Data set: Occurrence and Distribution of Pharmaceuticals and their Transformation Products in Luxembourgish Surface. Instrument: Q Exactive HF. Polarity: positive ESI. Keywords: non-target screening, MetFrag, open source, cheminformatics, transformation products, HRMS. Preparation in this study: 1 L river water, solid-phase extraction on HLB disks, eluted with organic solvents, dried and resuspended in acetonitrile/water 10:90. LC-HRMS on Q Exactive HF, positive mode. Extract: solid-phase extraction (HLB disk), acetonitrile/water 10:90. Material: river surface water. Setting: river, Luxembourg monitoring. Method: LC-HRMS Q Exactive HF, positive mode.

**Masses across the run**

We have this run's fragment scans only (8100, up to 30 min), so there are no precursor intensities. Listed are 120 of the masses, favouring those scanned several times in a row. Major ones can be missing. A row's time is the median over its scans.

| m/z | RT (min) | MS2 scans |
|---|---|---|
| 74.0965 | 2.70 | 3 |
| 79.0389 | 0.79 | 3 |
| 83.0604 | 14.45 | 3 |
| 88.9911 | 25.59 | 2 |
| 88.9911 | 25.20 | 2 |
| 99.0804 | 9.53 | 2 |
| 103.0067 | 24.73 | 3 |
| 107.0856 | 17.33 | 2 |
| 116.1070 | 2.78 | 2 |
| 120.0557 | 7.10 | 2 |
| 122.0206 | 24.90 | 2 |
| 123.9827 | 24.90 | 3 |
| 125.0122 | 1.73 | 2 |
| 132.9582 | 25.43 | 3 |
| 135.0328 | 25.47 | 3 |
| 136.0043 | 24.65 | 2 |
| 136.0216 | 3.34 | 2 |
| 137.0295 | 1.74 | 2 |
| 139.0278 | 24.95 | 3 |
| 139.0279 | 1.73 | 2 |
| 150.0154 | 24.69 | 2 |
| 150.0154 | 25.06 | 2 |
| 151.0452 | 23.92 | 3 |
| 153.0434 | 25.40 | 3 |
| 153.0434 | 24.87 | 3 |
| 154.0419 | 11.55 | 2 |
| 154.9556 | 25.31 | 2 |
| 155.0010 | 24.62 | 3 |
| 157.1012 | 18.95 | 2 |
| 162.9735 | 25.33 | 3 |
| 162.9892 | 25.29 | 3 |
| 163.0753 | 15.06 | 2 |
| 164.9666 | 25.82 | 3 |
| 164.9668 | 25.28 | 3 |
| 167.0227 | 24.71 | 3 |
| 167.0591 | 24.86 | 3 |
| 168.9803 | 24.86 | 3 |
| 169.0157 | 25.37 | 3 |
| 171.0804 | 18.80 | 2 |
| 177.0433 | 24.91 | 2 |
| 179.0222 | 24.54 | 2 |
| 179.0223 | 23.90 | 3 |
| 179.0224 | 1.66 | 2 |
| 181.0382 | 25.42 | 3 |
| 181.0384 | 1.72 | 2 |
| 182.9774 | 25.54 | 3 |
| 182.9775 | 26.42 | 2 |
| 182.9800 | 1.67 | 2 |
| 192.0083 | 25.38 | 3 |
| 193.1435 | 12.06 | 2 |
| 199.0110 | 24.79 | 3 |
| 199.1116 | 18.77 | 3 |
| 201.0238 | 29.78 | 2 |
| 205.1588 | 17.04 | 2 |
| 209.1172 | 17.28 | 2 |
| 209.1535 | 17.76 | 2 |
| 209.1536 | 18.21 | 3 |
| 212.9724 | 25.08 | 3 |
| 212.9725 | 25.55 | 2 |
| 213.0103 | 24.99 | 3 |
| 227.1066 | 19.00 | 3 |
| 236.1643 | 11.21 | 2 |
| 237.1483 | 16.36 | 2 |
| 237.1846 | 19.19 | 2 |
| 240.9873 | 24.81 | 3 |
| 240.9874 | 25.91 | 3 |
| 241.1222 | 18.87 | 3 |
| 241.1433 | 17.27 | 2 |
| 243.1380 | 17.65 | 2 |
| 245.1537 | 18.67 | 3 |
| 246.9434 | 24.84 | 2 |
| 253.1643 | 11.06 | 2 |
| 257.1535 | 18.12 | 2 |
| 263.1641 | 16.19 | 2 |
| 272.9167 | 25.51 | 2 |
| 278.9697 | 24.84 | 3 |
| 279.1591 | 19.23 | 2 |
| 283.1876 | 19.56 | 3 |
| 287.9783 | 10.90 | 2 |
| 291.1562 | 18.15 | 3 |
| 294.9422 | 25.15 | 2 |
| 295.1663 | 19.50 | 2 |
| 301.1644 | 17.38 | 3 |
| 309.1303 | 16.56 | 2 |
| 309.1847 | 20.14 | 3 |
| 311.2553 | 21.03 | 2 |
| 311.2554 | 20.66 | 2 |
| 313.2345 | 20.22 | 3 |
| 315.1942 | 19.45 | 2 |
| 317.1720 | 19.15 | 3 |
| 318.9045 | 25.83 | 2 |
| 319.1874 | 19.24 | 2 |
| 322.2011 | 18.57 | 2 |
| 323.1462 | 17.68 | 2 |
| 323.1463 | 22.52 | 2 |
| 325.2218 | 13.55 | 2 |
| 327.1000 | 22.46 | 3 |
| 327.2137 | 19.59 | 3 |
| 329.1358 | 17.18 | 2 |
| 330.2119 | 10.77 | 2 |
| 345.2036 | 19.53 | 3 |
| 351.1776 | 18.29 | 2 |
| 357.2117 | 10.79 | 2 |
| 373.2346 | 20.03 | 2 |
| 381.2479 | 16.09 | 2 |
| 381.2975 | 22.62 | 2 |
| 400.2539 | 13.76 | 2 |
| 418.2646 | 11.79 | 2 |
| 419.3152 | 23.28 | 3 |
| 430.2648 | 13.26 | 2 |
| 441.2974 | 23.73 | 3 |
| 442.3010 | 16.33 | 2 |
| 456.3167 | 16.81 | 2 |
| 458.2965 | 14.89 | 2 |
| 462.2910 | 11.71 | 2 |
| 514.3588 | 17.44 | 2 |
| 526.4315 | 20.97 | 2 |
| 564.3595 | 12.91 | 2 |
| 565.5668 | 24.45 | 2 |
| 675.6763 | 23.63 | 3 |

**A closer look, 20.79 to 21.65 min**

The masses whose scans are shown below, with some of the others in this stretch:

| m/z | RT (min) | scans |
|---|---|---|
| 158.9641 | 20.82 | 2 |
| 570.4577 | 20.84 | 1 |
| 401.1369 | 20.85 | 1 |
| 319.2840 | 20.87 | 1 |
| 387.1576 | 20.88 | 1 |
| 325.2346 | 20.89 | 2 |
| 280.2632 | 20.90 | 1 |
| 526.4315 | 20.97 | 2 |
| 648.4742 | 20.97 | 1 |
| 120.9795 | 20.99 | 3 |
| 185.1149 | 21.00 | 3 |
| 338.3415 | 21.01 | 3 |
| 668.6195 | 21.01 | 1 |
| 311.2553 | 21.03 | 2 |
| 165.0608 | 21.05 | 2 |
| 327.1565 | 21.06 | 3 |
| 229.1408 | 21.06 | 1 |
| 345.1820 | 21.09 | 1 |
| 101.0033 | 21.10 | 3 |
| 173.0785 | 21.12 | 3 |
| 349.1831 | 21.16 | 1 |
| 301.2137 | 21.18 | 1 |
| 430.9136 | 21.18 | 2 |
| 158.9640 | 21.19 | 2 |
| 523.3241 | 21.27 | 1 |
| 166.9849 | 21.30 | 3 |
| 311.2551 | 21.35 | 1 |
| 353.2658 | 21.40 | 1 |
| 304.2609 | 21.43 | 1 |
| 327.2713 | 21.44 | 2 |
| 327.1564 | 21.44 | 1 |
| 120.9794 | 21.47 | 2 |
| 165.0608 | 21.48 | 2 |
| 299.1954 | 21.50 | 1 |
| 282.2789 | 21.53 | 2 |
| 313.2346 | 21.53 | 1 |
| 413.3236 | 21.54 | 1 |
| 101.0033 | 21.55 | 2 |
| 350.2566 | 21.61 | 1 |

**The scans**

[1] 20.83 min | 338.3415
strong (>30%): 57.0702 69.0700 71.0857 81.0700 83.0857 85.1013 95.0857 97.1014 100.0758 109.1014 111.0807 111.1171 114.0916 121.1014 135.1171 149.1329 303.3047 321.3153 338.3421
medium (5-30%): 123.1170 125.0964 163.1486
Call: Peaks explained: 97.1014 C7H13+, 83.0857 C6H11+. Lipid FA 22:1 amide (C22H43NO, [M+H]+), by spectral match. The chain is known only by its carbons and double bonds. Class: fatty acid amide.

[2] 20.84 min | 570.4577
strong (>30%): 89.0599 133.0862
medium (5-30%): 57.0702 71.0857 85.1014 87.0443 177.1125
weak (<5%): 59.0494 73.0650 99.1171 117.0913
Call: Ion C29H64NO9+, likely [M+NH4]+ of C29H60O9; structure open. Estimated probability 0.92. Likely class: Organooxygen compounds.
Ranked candidates for C29H60O9 [M+NH4]+: 0.24 CCCCCCCCCCCCCOCCOCCOCCOCCOCCOCCOCCOCCO; 0.10 CCCCCCCCCCCC(C)OCCOCCOCCOCCOCCOCCOCCOCCO; 0.05 CCCCCCCCCCOCCOCCOCCOCCOCCOCCOCCOCCOC(C)C; 0.03 CC(C)CCCCCCCCCCOCCOCCOCCOCCOCCOCCOCCOCCO; 0.58 not listed

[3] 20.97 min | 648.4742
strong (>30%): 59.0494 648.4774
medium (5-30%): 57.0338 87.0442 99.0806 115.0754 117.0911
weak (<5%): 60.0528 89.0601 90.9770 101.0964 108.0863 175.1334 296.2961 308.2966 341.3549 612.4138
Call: Fragments with one fitting formula: 117.0911 C6H13O2+, 115.0754 C6H11O2+, 87.0442 C4H7O2+, 59.0494 C3H7O+, 57.0338 C3H5O+.

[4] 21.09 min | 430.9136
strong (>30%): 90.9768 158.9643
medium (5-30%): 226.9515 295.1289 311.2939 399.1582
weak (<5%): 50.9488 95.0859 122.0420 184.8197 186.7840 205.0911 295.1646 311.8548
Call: Reads as salt cluster ion. Estimated probability 0.84.

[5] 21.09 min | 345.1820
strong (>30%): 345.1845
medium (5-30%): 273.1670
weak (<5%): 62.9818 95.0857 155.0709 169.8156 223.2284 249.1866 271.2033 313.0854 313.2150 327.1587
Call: Fragments with one fitting formula: 155.0709 C8H11O3+, 95.0857 C7H11+.

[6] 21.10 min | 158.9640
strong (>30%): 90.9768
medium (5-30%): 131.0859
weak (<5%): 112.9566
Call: Reads as salt cluster ion. Estimated probability 0.80.

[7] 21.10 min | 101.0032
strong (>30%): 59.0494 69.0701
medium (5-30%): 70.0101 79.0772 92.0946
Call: The ion is C2H6NaOS+. This ion alone may not settle the call.

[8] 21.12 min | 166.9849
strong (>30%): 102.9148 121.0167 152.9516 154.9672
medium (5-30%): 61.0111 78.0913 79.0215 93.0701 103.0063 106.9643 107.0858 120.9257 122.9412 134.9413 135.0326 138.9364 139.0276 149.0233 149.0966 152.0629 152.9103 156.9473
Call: Reads as inorganic or metal-containing ion. Estimated probability 0.80.

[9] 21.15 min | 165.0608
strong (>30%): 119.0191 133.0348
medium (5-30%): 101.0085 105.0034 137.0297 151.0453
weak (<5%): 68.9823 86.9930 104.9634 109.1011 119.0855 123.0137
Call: Probably not a sample metabolite as such: magnesium adduct ion, MgC4H13O5+. Estimated probability 0.94.

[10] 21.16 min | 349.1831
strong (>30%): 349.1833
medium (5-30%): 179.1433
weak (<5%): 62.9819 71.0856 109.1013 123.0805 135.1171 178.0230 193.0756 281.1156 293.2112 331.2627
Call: Formula candidates: C20H29O3S+ 0.35; C14H30NaO8+ 0.16. Fragments with one fitting formula: 123.0805 C8H11O+, 109.1013 C8H13+, 71.0856 C5H11+.

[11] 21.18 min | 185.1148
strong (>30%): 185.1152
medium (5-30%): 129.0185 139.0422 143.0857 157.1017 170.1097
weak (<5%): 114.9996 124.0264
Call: No annotation.

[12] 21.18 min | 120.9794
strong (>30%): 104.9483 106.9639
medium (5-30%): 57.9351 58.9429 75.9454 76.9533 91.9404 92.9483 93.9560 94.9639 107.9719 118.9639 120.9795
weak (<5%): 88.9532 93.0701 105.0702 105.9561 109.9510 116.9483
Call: Reads as inorganic or metal-containing ion. Estimated probability 0.80.

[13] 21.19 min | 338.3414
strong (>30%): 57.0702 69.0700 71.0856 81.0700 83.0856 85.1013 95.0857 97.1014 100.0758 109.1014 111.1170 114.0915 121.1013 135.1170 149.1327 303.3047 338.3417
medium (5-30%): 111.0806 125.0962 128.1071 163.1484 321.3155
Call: Ion C22H44NO+, likely [M+H]+ of C22H43NO; structure open. Estimated probability 0.95. Likely class: Fatty Acyls.

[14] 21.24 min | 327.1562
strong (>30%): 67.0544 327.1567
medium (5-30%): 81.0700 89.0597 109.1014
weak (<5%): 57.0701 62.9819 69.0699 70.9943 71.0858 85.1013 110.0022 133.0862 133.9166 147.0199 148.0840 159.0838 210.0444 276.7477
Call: Tentative composition C18H24NaO4+. A better scan would help confirm this. Estimated probability 0.81.
Ranked candidates for C18H24O4 [M+Na]+: 0.18 Estetrol, CC12CCC3c4ccc(O)cc4CCC3C1C(O)C(O)C2O; 0.82 not listed

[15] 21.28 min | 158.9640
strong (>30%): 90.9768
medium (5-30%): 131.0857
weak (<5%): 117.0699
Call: Reads as salt cluster ion. Estimated probability 0.80.

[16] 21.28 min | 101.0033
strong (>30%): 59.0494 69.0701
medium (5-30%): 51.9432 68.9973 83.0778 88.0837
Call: The ion is C2H6NaOS+. This ion alone may not settle the call.

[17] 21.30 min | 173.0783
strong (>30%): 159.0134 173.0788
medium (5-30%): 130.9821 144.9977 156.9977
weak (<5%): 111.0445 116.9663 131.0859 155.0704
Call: Tentative composition C6H14NaO4+. This ion alone may not settle the call. Much of the strong signal is not assigned to this ion.

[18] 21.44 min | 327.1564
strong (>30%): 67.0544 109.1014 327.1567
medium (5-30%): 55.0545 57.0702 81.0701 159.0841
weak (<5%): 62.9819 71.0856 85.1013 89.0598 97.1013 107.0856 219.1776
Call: Formula candidates: C13H28O7P+ 0.52; C18H24NaO4+ 0.08. Top candidate: [M+H]+ of C13H27O7P. Fragments with one fitting formula: 109.1014 C8H13+, 81.0701 C6H9+, 67.0544 C5H7+, 57.0702 C4H9+, 55.0545 C4H7+.

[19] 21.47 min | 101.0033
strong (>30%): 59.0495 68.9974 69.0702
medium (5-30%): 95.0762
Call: The ion is C2H6NaOS+. This ion alone may not settle the call.

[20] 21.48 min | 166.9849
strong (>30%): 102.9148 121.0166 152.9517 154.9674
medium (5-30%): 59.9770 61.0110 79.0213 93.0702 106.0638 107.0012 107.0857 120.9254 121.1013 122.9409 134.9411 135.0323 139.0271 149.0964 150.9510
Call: Reads as inorganic or metal-containing ion. Estimated probability 0.80.

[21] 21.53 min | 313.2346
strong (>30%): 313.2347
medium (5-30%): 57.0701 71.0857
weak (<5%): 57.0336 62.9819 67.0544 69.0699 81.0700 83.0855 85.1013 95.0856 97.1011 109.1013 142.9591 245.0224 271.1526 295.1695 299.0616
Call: Fragments with one fitting formula: 95.0856 C7H11+, 85.1013 C6H13+, 81.0700 C6H9+, 71.0857 C5H11+, 57.0701 C4H9+.

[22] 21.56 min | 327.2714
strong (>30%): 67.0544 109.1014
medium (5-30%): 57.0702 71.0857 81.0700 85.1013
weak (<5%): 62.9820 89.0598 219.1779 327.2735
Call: Formula candidates: C20H39OS+ 0.80. Fragments with one fitting formula: 109.1014 C8H13+, 81.0700 C6H9+, 71.0857 C5H11+, 67.0544 C5H7+, 57.0702 C4H9+.

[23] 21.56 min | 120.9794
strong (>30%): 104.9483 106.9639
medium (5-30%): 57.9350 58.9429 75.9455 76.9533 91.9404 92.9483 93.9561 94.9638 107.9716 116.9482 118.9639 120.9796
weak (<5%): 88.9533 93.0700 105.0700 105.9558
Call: Reads as inorganic or metal-containing ion. Estimated probability 0.80.

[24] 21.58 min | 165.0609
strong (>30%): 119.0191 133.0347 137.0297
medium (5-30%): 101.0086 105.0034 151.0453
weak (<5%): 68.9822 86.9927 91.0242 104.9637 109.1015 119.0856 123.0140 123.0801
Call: Probably not a sample metabolite as such: magnesium adduct ion, MgC4H13O5+. Estimated probability 0.94.

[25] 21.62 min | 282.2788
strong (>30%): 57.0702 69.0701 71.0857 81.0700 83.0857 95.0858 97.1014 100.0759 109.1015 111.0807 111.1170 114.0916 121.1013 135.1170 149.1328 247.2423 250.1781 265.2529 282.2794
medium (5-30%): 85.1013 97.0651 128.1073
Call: Assigned ions: 247.2423 C18H31+, 97.1014 C7H13+, 83.0857 C6H11+, 69.0701 C5H9+. Ion C18H36NO+, likely [M+H]+ of C18H35NO; structure open. Estimated probability 0.72. Likely class: Fatty Acyls.

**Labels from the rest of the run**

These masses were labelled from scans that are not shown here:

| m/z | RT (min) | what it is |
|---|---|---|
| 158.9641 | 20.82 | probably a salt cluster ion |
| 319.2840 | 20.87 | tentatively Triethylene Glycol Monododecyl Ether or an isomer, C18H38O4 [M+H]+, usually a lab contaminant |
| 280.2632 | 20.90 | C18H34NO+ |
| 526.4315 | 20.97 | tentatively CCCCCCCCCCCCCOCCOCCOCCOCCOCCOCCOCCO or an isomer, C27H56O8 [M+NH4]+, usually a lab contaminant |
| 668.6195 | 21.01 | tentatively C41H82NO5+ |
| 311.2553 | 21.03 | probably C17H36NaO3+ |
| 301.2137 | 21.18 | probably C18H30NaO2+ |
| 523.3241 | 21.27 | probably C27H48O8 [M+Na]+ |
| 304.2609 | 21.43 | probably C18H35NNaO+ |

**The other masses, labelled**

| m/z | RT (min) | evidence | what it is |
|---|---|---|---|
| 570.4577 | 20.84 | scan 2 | probably C29H60O9 [M+NH4]+ |
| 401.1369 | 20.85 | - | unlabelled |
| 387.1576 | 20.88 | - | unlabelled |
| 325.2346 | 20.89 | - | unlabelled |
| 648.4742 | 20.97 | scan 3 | unlabelled |
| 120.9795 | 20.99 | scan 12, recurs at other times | probably an inorganic or metal-containing ion (perhaps background, or a peak's tail) |
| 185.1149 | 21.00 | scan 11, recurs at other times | unlabelled (perhaps background, or a peak's tail) |
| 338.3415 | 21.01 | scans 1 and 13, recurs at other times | putatively FA 22:1 amide, C22H43NO [M+H]+, usually a lab contaminant (perhaps background, or a peak's tail) |
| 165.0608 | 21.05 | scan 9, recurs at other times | probably a magnesium adduct ion (perhaps background, or a peak's tail) |
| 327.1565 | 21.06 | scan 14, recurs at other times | tentatively C18H24NaO4+ (perhaps background, or a peak's tail) |
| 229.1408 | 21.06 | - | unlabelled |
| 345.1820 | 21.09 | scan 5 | unlabelled |
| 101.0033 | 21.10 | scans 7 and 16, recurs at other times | probably C2H6NaOS+ (perhaps background, or a peak's tail) |
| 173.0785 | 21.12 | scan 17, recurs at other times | tentatively C6H14NaO4+ (the spectrum may be mixed) (perhaps background, or a peak's tail) |
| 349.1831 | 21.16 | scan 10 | unlabelled |
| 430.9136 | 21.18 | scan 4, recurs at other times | probably a salt cluster ion (perhaps background, or a peak's tail) |
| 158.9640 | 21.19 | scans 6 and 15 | probably a salt cluster ion |
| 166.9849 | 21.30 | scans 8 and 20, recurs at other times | probably an inorganic or metal-containing ion (perhaps background, or a peak's tail) |
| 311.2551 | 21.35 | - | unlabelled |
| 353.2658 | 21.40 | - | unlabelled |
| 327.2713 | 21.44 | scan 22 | unlabelled |
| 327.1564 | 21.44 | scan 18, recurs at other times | unlabelled (perhaps background, or a peak's tail) |
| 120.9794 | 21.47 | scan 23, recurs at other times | probably an inorganic or metal-containing ion (perhaps background, or a peak's tail) |
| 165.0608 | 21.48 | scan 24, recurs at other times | probably a magnesium adduct ion (perhaps background, or a peak's tail) |
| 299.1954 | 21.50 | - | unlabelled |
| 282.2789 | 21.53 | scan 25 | probably C18H35NO [M+H]+ |
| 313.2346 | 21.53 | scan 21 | unlabelled |
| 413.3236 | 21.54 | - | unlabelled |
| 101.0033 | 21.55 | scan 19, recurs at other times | probably C2H6NaOS+ (perhaps background, or a peak's tail) |
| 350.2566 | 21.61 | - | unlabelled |